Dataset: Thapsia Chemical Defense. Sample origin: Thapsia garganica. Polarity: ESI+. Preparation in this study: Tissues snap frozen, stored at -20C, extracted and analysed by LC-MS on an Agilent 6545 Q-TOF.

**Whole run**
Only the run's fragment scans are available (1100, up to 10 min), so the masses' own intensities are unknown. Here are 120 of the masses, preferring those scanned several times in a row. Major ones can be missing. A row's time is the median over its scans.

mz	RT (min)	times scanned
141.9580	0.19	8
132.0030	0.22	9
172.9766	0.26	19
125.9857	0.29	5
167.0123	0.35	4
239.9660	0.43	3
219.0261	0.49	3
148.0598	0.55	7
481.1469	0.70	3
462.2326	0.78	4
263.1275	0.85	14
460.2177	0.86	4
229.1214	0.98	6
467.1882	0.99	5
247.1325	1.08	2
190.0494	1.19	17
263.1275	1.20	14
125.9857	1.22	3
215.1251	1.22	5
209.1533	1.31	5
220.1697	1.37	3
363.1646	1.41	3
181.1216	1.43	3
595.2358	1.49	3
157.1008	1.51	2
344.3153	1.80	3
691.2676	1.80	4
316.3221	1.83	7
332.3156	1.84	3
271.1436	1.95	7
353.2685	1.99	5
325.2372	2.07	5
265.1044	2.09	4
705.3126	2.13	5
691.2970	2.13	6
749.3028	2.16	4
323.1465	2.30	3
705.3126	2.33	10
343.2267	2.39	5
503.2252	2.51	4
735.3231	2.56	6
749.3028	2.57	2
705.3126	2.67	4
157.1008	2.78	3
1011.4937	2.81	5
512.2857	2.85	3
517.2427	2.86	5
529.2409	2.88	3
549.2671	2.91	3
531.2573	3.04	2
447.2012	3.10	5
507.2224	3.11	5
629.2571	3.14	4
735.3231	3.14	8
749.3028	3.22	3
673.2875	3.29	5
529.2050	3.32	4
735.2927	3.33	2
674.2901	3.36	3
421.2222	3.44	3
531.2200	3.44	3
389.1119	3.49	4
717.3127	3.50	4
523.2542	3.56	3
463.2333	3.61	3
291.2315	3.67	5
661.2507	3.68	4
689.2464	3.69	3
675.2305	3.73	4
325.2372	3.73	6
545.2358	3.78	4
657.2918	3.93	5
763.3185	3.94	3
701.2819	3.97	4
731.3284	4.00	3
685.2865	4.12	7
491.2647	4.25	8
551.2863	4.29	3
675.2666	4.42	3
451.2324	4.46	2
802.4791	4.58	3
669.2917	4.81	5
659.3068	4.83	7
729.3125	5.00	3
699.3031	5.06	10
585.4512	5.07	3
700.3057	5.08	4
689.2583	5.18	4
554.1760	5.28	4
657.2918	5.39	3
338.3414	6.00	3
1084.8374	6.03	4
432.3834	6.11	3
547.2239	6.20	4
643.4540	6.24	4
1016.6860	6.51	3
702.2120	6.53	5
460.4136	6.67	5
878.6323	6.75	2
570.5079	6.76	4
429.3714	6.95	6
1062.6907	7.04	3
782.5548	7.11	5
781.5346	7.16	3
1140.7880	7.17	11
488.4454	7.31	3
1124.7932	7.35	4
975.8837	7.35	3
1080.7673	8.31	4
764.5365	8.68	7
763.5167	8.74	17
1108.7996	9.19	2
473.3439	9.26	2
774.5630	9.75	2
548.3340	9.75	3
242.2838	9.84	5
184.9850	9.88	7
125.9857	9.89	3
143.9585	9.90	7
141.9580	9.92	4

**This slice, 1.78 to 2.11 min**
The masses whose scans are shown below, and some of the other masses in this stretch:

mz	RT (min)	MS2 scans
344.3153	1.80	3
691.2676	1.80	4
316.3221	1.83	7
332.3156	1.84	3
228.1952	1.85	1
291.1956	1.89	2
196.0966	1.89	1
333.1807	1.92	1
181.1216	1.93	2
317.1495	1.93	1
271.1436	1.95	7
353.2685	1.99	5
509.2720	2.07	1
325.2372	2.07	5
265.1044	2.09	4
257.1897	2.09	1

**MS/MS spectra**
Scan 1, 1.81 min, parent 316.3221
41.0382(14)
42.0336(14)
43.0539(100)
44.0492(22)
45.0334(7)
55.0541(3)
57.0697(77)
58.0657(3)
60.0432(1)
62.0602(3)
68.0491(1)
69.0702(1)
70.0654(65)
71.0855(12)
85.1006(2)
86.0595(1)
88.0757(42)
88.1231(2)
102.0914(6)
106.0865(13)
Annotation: C19H42NO2+; most likely C19H41NO2 as [M+H]+. No structure assigned. Likely class: Organonitrogen compounds.
Ranked candidates for C19H41NO2 [M+H]+: 2-[2-hydroxyethyl(pentadecyl)amino]ethanol, CCCCCCCCCCCCCCCN(CCO)CCO, p=0.44; 2-[2-hydroxyethyl(13-methyltetradecyl)amino]ethanol, CC(C)CCCCCCCCCCCCN(CCO)CCO, p=0.04; something else, p=0.52
Fragment ions: m/z 41.0382 C3H5+; m/z 42.0336 C2H4N+; m/z 43.0539 C3H7+; m/z 44.0492 C2H6N+; m/z 45.0334 C2H5O+; m/z 57.0697 C4H9+; m/z 70.0654 C4H8N+; m/z 71.0855 C5H11+; m/z 88.0757 C4H10NO+; m/z 102.0914 C5H12NO+; m/z 106.0865 C4H12NO2+

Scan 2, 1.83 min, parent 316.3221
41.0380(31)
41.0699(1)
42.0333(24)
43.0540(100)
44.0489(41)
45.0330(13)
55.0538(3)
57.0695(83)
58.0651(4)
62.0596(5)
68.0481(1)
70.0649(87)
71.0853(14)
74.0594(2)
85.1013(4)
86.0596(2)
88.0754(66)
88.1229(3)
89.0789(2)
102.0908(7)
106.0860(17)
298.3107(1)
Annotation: C19H42NO2+; most likely C19H41NO2 as [M+H]+. No structure assigned. Likely class: Organonitrogen compounds.
Ranked candidates for C19H41NO2 [M+H]+: 2-[2-hydroxyethyl(pentadecyl)amino]ethanol, CCCCCCCCCCCCCCCN(CCO)CCO, p=0.44; 2-[2-hydroxyethyl(13-methyltetradecyl)amino]ethanol, CC(C)CCCCCCCCCCCCN(CCO)CCO, p=0.04; something else, p=0.52
Fragment ions: m/z 41.0380 C3H5+; m/z 42.0333 C2H4N+; m/z 43.0540 C3H7+; m/z 44.0489 C2H6N+; m/z 45.0330 C2H5O+; m/z 57.0695 C4H9+; m/z 58.0651 C3H8N+; m/z 62.0596 C2H8NO+; m/z 70.0649 C4H8N+; m/z 71.0853 C5H11+; m/z 85.1013 C6H13+; m/z 88.0754 C4H10NO+; m/z 102.0908 C5H12NO+; m/z 106.0860 C4H12NO2+

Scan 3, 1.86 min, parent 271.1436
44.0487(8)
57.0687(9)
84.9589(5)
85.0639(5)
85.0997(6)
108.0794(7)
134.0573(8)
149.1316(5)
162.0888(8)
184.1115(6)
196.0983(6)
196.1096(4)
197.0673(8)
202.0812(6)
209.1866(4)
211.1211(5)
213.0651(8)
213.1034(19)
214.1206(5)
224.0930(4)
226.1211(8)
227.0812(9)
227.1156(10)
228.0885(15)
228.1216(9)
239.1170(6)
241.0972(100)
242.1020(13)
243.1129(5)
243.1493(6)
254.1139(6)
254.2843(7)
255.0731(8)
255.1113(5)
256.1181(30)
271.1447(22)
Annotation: Composition C16H19N2O2+; not identified further.
Fragment ions: m/z 44.0487 C2H6N+; m/z 57.0687 C4H9+; m/z 85.0639 C5H9O+; m/z 108.0794 C7H10N+; m/z 184.1115 C13H14N+; m/z 211.1211 C14H15N2+; m/z 213.0651 C12H9N2O2+; m/z 214.1206 C14H16NO+; m/z 226.1211 C15H16NO+; m/z 227.0812 C13H11N2O2+; m/z 227.1156 C14H15N2O+; m/z 228.0885 C13H12N2O2+•; m/z 239.1170 C15H15N2O+; m/z 241.0972 C14H13N2O2+; m/z 243.1129 C14H15N2O2+; m/z 243.1493 C15H19N2O+; m/z 255.1113 C15H15N2O2+; m/z 256.1181 C15H16N2O2+•; m/z 271.1447 C16H19N2O2+ precursor

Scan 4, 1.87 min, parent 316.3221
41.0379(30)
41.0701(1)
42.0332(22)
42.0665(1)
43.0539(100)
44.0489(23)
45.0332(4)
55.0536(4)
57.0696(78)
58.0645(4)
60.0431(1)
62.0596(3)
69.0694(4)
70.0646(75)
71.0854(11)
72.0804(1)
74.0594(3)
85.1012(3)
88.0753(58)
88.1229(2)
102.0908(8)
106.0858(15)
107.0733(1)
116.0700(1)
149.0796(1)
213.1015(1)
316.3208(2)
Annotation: C19H42NO2+; most likely C19H41NO2 as [M+H]+. No structure assigned. Likely class: Organonitrogen compounds.
Ranked candidates for C19H41NO2 [M+H]+: 2-[2-hydroxyethyl(pentadecyl)amino]ethanol, CCCCCCCCCCCCCCCN(CCO)CCO, p=0.44; 2-[2-hydroxyethyl(13-methyltetradecyl)amino]ethanol, CC(C)CCCCCCCCCCCCN(CCO)CCO, p=0.04; something else, p=0.52
Fragment ions: m/z 41.0379 C3H5+; m/z 42.0332 C2H4N+; m/z 43.0539 C3H7+; m/z 44.0489 C2H6N+; m/z 57.0696 C4H9+; m/z 70.0646 C4H8N+; m/z 71.0854 C5H11+; m/z 88.0753 C4H10NO+; m/z 102.0908 C5H12NO+; m/z 106.0858 C4H12NO2+; m/z 316.3208 C19H42NO2+ precursor

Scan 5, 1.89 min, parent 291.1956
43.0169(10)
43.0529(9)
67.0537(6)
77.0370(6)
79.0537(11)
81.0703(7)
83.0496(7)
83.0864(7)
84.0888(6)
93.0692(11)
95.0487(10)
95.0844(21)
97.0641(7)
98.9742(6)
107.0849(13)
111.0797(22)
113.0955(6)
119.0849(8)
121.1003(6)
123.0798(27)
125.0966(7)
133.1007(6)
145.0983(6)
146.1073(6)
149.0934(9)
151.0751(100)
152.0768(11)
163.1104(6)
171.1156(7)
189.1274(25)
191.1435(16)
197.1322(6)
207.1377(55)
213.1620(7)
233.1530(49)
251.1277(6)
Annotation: Composition C18H27O3+; not identified further.
Fragment ions: m/z 43.0169 C2H3O+; m/z 67.0537 C5H7+; m/z 79.0537 C6H7+; m/z 81.0703 C6H9+; m/z 83.0496 C5H7O+; m/z 83.0864 C6H11+; m/z 93.0692 C7H9+; m/z 95.0487 C6H7O+; m/z 95.0844 C7H11+; m/z 97.0641 C6H9O+; m/z 107.0849 C8H11+; m/z 111.0797 C7H11O+; m/z 113.0955 C7H13O+; m/z 119.0849 C9H11+; m/z 121.1003 C9H13+; m/z 123.0798 C8H11O+; m/z 125.0966 C8H13O+; m/z 133.1007 C10H13+; m/z 151.0751 C9H11O2+; m/z 163.1104 C11H15O+; m/z 171.1156 C13H15+; m/z 189.1274 C13H17O+; m/z 191.1435 C13H19O+; m/z 197.1322 C15H17+; m/z 207.1377 C13H19O2+; m/z 213.1620 C16H21+; m/z 233.1530 C15H21O2+

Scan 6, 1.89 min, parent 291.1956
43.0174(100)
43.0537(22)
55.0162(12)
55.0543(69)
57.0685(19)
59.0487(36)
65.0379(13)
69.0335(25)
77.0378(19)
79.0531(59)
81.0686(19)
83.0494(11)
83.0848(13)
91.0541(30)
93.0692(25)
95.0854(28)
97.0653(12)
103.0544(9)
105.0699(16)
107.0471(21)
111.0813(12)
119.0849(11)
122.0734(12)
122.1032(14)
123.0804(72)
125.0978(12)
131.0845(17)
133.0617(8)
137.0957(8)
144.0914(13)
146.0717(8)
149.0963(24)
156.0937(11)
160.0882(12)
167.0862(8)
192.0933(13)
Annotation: C18H27O3+; most likely C18H26O3 as [M+H]+. No structure assigned.
Fragment ions: m/z 43.0174 C2H3O+; m/z 43.0537 C3H7+; m/z 55.0543 C4H7+; m/z 59.0487 C3H7O+; m/z 65.0379 C5H5+; m/z 69.0335 C4H5O+; m/z 77.0378 C6H5+; m/z 79.0531 C6H7+; m/z 81.0686 C6H9+; m/z 83.0494 C5H7O+; m/z 83.0848 C6H11+; m/z 91.0541 C7H7+; m/z 93.0692 C7H9+; m/z 95.0854 C7H11+; m/z 97.0653 C6H9O+; m/z 103.0544 C8H7+; m/z 105.0699 C8H9+; m/z 111.0813 C7H11O+; m/z 119.0849 C9H11+; m/z 122.0734 C8H10O+•; m/z 123.0804 C8H11O+; m/z 131.0845 C10H11+; m/z 137.0957 C9H13O+; m/z 149.0963 C10H13O+; m/z 156.0937 C12H12+•; m/z 160.0882 C11H12O+•

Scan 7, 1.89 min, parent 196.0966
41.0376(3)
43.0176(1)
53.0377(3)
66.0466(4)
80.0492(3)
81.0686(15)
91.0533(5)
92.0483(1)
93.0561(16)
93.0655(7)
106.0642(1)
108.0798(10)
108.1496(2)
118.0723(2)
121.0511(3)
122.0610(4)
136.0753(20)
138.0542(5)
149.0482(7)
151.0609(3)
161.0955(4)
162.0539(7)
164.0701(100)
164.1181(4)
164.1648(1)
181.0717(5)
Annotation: C10H14NO3+; most likely C10H13NO3 as [M+H]+. No structure assigned.
Fragment ions: m/z 81.0686 C6H9+; m/z 91.0533 C7H7+; m/z 93.0561 C6H7N+•; m/z 108.0798 C7H10N+; m/z 136.0753 C8H10NO+; m/z 138.0542 C7H8NO2+; m/z 162.0539 C9H8NO2+; m/z 164.0701 C9H10NO2+

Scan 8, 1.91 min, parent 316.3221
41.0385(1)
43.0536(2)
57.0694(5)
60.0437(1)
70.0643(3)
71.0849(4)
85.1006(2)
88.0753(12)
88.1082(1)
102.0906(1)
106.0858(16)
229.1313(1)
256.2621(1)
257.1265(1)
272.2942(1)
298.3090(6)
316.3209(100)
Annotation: Level 3: related to the [M+H]+ ion of Lauryldiethanolamine, CCCCCCCCCCCCN(CCO)CCO, with +C3H6 (+42.0470 Da). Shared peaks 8, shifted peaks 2. Likely C19H41NO2, observed as [M+H]+. Likely change: C3H6 more (longer chain). The link is tentative.
Fragment ions: m/z 57.0694 C4H9+; m/z 60.0437 C2H6NO+; m/z 70.0643 C4H8N+; m/z 71.0849 C5H11+; m/z 85.1006 C6H13+; m/z 88.0753 C4H10NO+; m/z 102.0906 C5H12NO+; m/z 106.0858 C4H12NO2+; m/z 256.2621 C16H34NO+; m/z 272.2942 C17H38NO+; m/z 298.3090 C19H40NO+; m/z 316.3209 C19H42NO2+ precursor

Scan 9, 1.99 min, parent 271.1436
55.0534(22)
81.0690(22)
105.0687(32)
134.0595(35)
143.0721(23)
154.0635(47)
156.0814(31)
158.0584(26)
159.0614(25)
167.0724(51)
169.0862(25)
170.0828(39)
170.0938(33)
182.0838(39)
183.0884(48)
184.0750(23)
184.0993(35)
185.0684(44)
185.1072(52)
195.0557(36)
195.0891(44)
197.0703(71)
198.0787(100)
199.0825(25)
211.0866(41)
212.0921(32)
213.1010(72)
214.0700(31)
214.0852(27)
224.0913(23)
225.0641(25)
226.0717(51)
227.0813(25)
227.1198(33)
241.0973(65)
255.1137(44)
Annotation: Best ion formula, uncertain: C16H19N2O2+.
Fragment ions: m/z 55.0534 C4H7+; m/z 81.0690 C6H9+; m/z 105.0687 C8H9+; m/z 134.0595 C8H8NO+; m/z 143.0721 C10H9N+•; m/z 154.0635 C11H8N+; m/z 156.0814 C11H10N+; m/z 167.0724 C12H9N+•; m/z 170.0828 C11H10N2+•; m/z 182.0838 C12H10N2+•; m/z 184.0750 C12H10NO+; m/z 184.0993 C12H12N2+•; m/z 185.1072 C12H13N2+; m/z 197.0703 C12H9N2O+; m/z 198.0787 C12H10N2O+•; m/z 211.0866 C13H11N2O+; m/z 213.1010 C13H13N2O+; m/z 214.0852 C13H12NO2+; m/z 227.0813 C13H11N2O2+; m/z 241.0973 C14H13N2O2+; m/z 255.1137 C15H15N2O2+

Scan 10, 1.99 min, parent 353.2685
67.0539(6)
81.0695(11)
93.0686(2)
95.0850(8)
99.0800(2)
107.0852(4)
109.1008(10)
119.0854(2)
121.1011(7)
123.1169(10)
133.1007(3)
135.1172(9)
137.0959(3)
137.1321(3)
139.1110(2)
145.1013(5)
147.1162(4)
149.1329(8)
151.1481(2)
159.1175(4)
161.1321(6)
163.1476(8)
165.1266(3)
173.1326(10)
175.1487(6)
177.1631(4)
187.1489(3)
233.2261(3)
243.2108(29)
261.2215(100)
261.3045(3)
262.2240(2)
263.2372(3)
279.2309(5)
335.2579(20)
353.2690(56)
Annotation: Tentatively the lipid MG 18:3 (C21H36O4, [M+H]+).
Fragment ions: m/z 67.0539 C5H7+; m/z 81.0695 C6H9+; m/z 95.0850 C7H11+; m/z 109.1008 C8H13+; m/z 121.1011 C9H13+; m/z 123.1169 C9H15+; m/z 135.1172 C10H15+; m/z 145.1013 C11H13+; m/z 149.1329 C11H17+; m/z 159.1175 C12H15+; m/z 161.1321 C12H17+; m/z 163.1476 C12H19+; m/z 173.1326 C13H17+; m/z 175.1487 C13H19+; m/z 177.1631 C13H21+; m/z 243.2108 C18H27+; m/z 261.2215 C18H29O+; m/z 279.2309 C18H31O2+; m/z 335.2579 C21H35O3+; m/z 353.2690 C21H37O4+ precursor

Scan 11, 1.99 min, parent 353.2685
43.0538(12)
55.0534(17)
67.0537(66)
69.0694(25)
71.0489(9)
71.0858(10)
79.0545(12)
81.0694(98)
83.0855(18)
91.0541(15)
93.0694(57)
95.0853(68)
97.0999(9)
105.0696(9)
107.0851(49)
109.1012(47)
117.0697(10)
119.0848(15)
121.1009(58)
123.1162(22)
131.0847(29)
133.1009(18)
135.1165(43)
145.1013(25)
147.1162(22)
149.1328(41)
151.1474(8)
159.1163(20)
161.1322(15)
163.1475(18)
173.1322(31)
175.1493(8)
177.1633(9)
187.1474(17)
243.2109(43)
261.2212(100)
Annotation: Tentatively the lipid MG 18:3 (C21H36O4, [M+H]+).
Fragment ions: m/z 43.0538 C3H7+; m/z 55.0534 C4H7+; m/z 67.0537 C5H7+; m/z 69.0694 C5H9+; m/z 71.0489 C4H7O+; m/z 71.0858 C5H11+; m/z 79.0545 C6H7+; m/z 81.0694 C6H9+; m/z 83.0855 C6H11+; m/z 91.0541 C7H7+; m/z 93.0694 C7H9+; m/z 95.0853 C7H11+; m/z 97.0999 C7H13+; m/z 105.0696 C8H9+; m/z 107.0851 C8H11+; m/z 109.1012 C8H13+; m/z 117.0697 C9H9+; m/z 119.0848 C9H11+; m/z 121.1009 C9H13+; m/z 123.1162 C9H15+; m/z 131.0847 C10H11+; m/z 133.1009 C10H13+; m/z 135.1165 C10H15+; m/z 145.1013 C11H13+; m/z 147.1162 C11H15+; m/z 149.1328 C11H17+; m/z 151.1474 C11H19+; m/z 159.1163 C12H15+; m/z 161.1322 C12H17+; m/z 163.1475 C12H19+; m/z 173.1322 C13H17+; m/z 177.1633 C13H21+; m/z 187.1474 C14H19+; m/z 243.2109 C18H27+; m/z 261.2212 C18H29O+

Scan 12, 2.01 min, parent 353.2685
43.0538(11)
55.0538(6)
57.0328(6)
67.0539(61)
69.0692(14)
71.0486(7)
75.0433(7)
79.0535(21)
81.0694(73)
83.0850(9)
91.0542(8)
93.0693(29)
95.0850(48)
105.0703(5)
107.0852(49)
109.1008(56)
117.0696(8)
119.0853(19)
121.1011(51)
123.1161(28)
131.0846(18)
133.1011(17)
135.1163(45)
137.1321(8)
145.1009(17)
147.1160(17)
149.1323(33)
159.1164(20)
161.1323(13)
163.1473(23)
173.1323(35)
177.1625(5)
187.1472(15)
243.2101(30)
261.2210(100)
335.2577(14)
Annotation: Tentatively the lipid MG 18:3 (C21H36O4, [M+H]+).
Fragment ions: m/z 43.0538 C3H7+; m/z 55.0538 C4H7+; m/z 57.0328 C3H5O+; m/z 67.0539 C5H7+; m/z 69.0692 C5H9+; m/z 71.0486 C4H7O+; m/z 75.0433 C3H7O2+; m/z 79.0535 C6H7+; m/z 81.0694 C6H9+; m/z 83.0850 C6H11+; m/z 91.0542 C7H7+; m/z 93.0693 C7H9+; m/z 95.0850 C7H11+; m/z 105.0703 C8H9+; m/z 107.0852 C8H11+; m/z 109.1008 C8H13+; m/z 117.0696 C9H9+; m/z 119.0853 C9H11+; m/z 121.1011 C9H13+; m/z 123.1161 C9H15+; m/z 131.0846 C10H11+; m/z 133.1011 C10H13+; m/z 135.1163 C10H15+; m/z 137.1321 C10H17+; m/z 145.1009 C11H13+; m/z 147.1160 C11H15+; m/z 149.1323 C11H17+; m/z 159.1164 C12H15+; m/z 161.1323 C12H17+; m/z 163.1473 C12H19+; m/z 173.1323 C13H17+; m/z 177.1625 C13H21+; m/z 187.1472 C14H19+; m/z 243.2101 C18H27+; m/z 261.2210 C18H29O+; m/z 335.2577 C21H35O3+

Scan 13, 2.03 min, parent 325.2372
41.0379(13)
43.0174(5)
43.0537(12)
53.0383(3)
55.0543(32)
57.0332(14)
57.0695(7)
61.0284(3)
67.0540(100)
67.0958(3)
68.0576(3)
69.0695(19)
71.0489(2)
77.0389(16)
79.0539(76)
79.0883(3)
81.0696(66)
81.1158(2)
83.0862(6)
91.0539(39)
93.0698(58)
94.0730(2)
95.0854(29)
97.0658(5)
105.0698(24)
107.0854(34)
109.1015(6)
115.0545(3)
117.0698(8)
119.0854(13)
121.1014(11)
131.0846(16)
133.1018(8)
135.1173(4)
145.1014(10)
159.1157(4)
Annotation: Composition C19H33O4+; not identified further.
Fragment ions: m/z 41.0379 C3H5+; m/z 43.0174 C2H3O+; m/z 43.0537 C3H7+; m/z 55.0543 C4H7+; m/z 57.0332 C3H5O+; m/z 57.0695 C4H9+; m/z 67.0540 C5H7+; m/z 69.0695 C5H9+; m/z 77.0389 C6H5+; m/z 79.0539 C6H7+; m/z 81.0696 C6H9+; m/z 83.0862 C6H11+; m/z 91.0539 C7H7+; m/z 93.0698 C7H9+; m/z 95.0854 C7H11+; m/z 105.0698 C8H9+; m/z 107.0854 C8H11+; m/z 109.1015 C8H13+; m/z 117.0698 C9H9+; m/z 119.0854 C9H11+; m/z 121.1014 C9H13+; m/z 131.0846 C10H11+; m/z 133.1018 C10H13+; m/z 135.1173 C10H15+; m/z 145.1014 C11H13+

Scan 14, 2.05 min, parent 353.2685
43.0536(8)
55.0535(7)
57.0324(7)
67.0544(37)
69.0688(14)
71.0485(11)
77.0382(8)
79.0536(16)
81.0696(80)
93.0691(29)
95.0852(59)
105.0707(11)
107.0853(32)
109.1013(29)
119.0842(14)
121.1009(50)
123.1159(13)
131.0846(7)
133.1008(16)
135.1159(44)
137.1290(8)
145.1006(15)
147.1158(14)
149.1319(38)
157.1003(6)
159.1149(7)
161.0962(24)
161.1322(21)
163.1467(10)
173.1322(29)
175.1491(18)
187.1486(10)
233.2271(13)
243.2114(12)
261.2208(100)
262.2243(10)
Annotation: C21H37O4+; most likely C21H36O4 as [M+H]+. No structure assigned.
Fragment ions: m/z 43.0536 C3H7+; m/z 55.0535 C4H7+; m/z 57.0324 C3H5O+; m/z 67.0544 C5H7+; m/z 69.0688 C5H9+; m/z 71.0485 C4H7O+; m/z 77.0382 C6H5+; m/z 79.0536 C6H7+; m/z 81.0696 C6H9+; m/z 93.0691 C7H9+; m/z 95.0852 C7H11+; m/z 105.0707 C8H9+; m/z 107.0853 C8H11+; m/z 109.1013 C8H13+; m/z 119.0842 C9H11+; m/z 121.1009 C9H13+; m/z 123.1159 C9H15+; m/z 131.0846 C10H11+; m/z 133.1008 C10H13+; m/z 135.1159 C10H15+; m/z 145.1006 C11H13+; m/z 147.1158 C11H15+; m/z 149.1319 C11H17+; m/z 157.1003 C12H13+; m/z 161.0962 C11H13O+; m/z 161.1322 C12H17+; m/z 163.1467 C12H19+; m/z 173.1322 C13H17+; m/z 187.1486 C14H19+; m/z 233.2271 C17H29+; m/z 243.2114 C18H27+; m/z 261.2208 C18H29O+

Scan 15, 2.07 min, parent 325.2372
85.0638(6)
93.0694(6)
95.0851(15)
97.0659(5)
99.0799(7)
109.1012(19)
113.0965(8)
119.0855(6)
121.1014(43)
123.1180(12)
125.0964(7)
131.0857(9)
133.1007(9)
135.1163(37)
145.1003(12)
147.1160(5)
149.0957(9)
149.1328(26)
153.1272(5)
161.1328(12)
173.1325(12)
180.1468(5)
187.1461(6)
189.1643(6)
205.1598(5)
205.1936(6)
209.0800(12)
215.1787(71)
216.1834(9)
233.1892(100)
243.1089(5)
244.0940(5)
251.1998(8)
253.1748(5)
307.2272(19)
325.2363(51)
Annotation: Composition C19H33O4+; not identified further.
Fragment ions: m/z 85.0638 C5H9O+; m/z 93.0694 C7H9+; m/z 95.0851 C7H11+; m/z 99.0799 C6H11O+; m/z 109.1012 C8H13+; m/z 113.0965 C7H13O+; m/z 119.0855 C9H11+; m/z 121.1014 C9H13+; m/z 125.0964 C8H13O+; m/z 131.0857 C10H11+; m/z 133.1007 C10H13+; m/z 135.1163 C10H15+; m/z 145.1003 C11H13+; m/z 147.1160 C11H15+; m/z 149.0957 C10H13O+; m/z 149.1328 C11H17+; m/z 153.1272 C10H17O+; m/z 161.1328 C12H17+; m/z 173.1325 C13H17+; m/z 189.1643 C14H21+; m/z 205.1936 C15H25+; m/z 215.1787 C16H23+; m/z 233.1892 C16H25O+; m/z 251.1998 C16H27O2+; m/z 307.2272 C19H31O3+; m/z 325.2363 C19H33O4+ precursor

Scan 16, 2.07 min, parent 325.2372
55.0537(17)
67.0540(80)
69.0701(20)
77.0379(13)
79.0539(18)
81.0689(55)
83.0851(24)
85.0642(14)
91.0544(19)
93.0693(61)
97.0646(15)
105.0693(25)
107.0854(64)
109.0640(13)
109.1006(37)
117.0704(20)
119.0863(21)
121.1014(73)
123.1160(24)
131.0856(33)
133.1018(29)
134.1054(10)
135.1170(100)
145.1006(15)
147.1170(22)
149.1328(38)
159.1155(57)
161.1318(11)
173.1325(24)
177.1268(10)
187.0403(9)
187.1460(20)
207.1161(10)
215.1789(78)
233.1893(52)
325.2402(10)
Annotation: Composition C19H33O4+; not identified further.
Fragment ions: m/z 55.0537 C4H7+; m/z 67.0540 C5H7+; m/z 69.0701 C5H9+; m/z 77.0379 C6H5+; m/z 79.0539 C6H7+; m/z 81.0689 C6H9+; m/z 83.0851 C6H11+; m/z 85.0642 C5H9O+; m/z 91.0544 C7H7+; m/z 93.0693 C7H9+; m/z 97.0646 C6H9O+; m/z 105.0693 C8H9+; m/z 107.0854 C8H11+; m/z 109.0640 C7H9O+; m/z 109.1006 C8H13+; m/z 117.0704 C9H9+; m/z 119.0863 C9H11+; m/z 121.1014 C9H13+; m/z 123.1160 C9H15+; m/z 131.0856 C10H11+; m/z 133.1018 C10H13+; m/z 135.1170 C10H15+; m/z 145.1006 C11H13+; m/z 147.1170 C11H15+; m/z 149.1328 C11H17+; m/z 159.1155 C12H15+; m/z 161.1318 C12H17+; m/z 173.1325 C13H17+; m/z 177.1268 C12H17O+; m/z 215.1789 C16H23+; m/z 233.1893 C16H25O+; m/z 325.2402 C19H33O4+ precursor

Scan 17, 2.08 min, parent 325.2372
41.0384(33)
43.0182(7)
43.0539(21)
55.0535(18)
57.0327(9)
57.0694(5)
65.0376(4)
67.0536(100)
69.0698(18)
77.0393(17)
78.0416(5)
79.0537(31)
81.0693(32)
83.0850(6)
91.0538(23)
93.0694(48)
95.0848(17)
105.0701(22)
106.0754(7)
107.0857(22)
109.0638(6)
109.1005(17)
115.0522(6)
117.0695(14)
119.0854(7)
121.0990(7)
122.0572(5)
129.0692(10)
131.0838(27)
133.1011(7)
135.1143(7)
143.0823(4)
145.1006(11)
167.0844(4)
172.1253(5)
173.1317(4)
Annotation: C19H33O4+; most likely C19H32O4 as [M+H]+. No structure assigned.
Fragment ions: m/z 41.0384 C3H5+; m/z 43.0182 C2H3O+; m/z 43.0539 C3H7+; m/z 55.0535 C4H7+; m/z 57.0327 C3H5O+; m/z 57.0694 C4H9+; m/z 65.0376 C5H5+; m/z 67.0536 C5H7+; m/z 69.0698 C5H9+; m/z 77.0393 C6H5+; m/z 79.0537 C6H7+; m/z 81.0693 C6H9+; m/z 83.0850 C6H11+; m/z 91.0538 C7H7+; m/z 93.0694 C7H9+; m/z 95.0848 C7H11+; m/z 105.0701 C8H9+; m/z 107.0857 C8H11+; m/z 109.0638 C7H9O+; m/z 109.1005 C8H13+; m/z 117.0695 C9H9+; m/z 119.0854 C9H11+; m/z 129.0692 C10H9+; m/z 133.1011 C10H13+; m/z 145.1006 C11H13+; m/z 167.0844 C13H11+

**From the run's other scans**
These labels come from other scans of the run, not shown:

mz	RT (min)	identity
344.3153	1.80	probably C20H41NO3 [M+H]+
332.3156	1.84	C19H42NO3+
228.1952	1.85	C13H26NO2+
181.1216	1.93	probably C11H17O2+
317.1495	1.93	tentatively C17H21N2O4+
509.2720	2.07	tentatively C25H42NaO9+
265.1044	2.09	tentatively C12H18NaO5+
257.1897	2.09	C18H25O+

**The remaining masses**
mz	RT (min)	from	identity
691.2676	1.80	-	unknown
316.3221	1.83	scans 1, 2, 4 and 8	probably C19H41NO2 [M+H]+
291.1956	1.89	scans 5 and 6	probably C18H26O3 [M+H]+
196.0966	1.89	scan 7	probably C10H13NO3 [M+H]+
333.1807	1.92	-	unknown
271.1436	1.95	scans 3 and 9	C16H19N2O2+
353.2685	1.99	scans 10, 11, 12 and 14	tentatively MG 18:3, C21H36O4 [M+H]+
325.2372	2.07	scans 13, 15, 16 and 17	probably C19H32O4 [M+H]+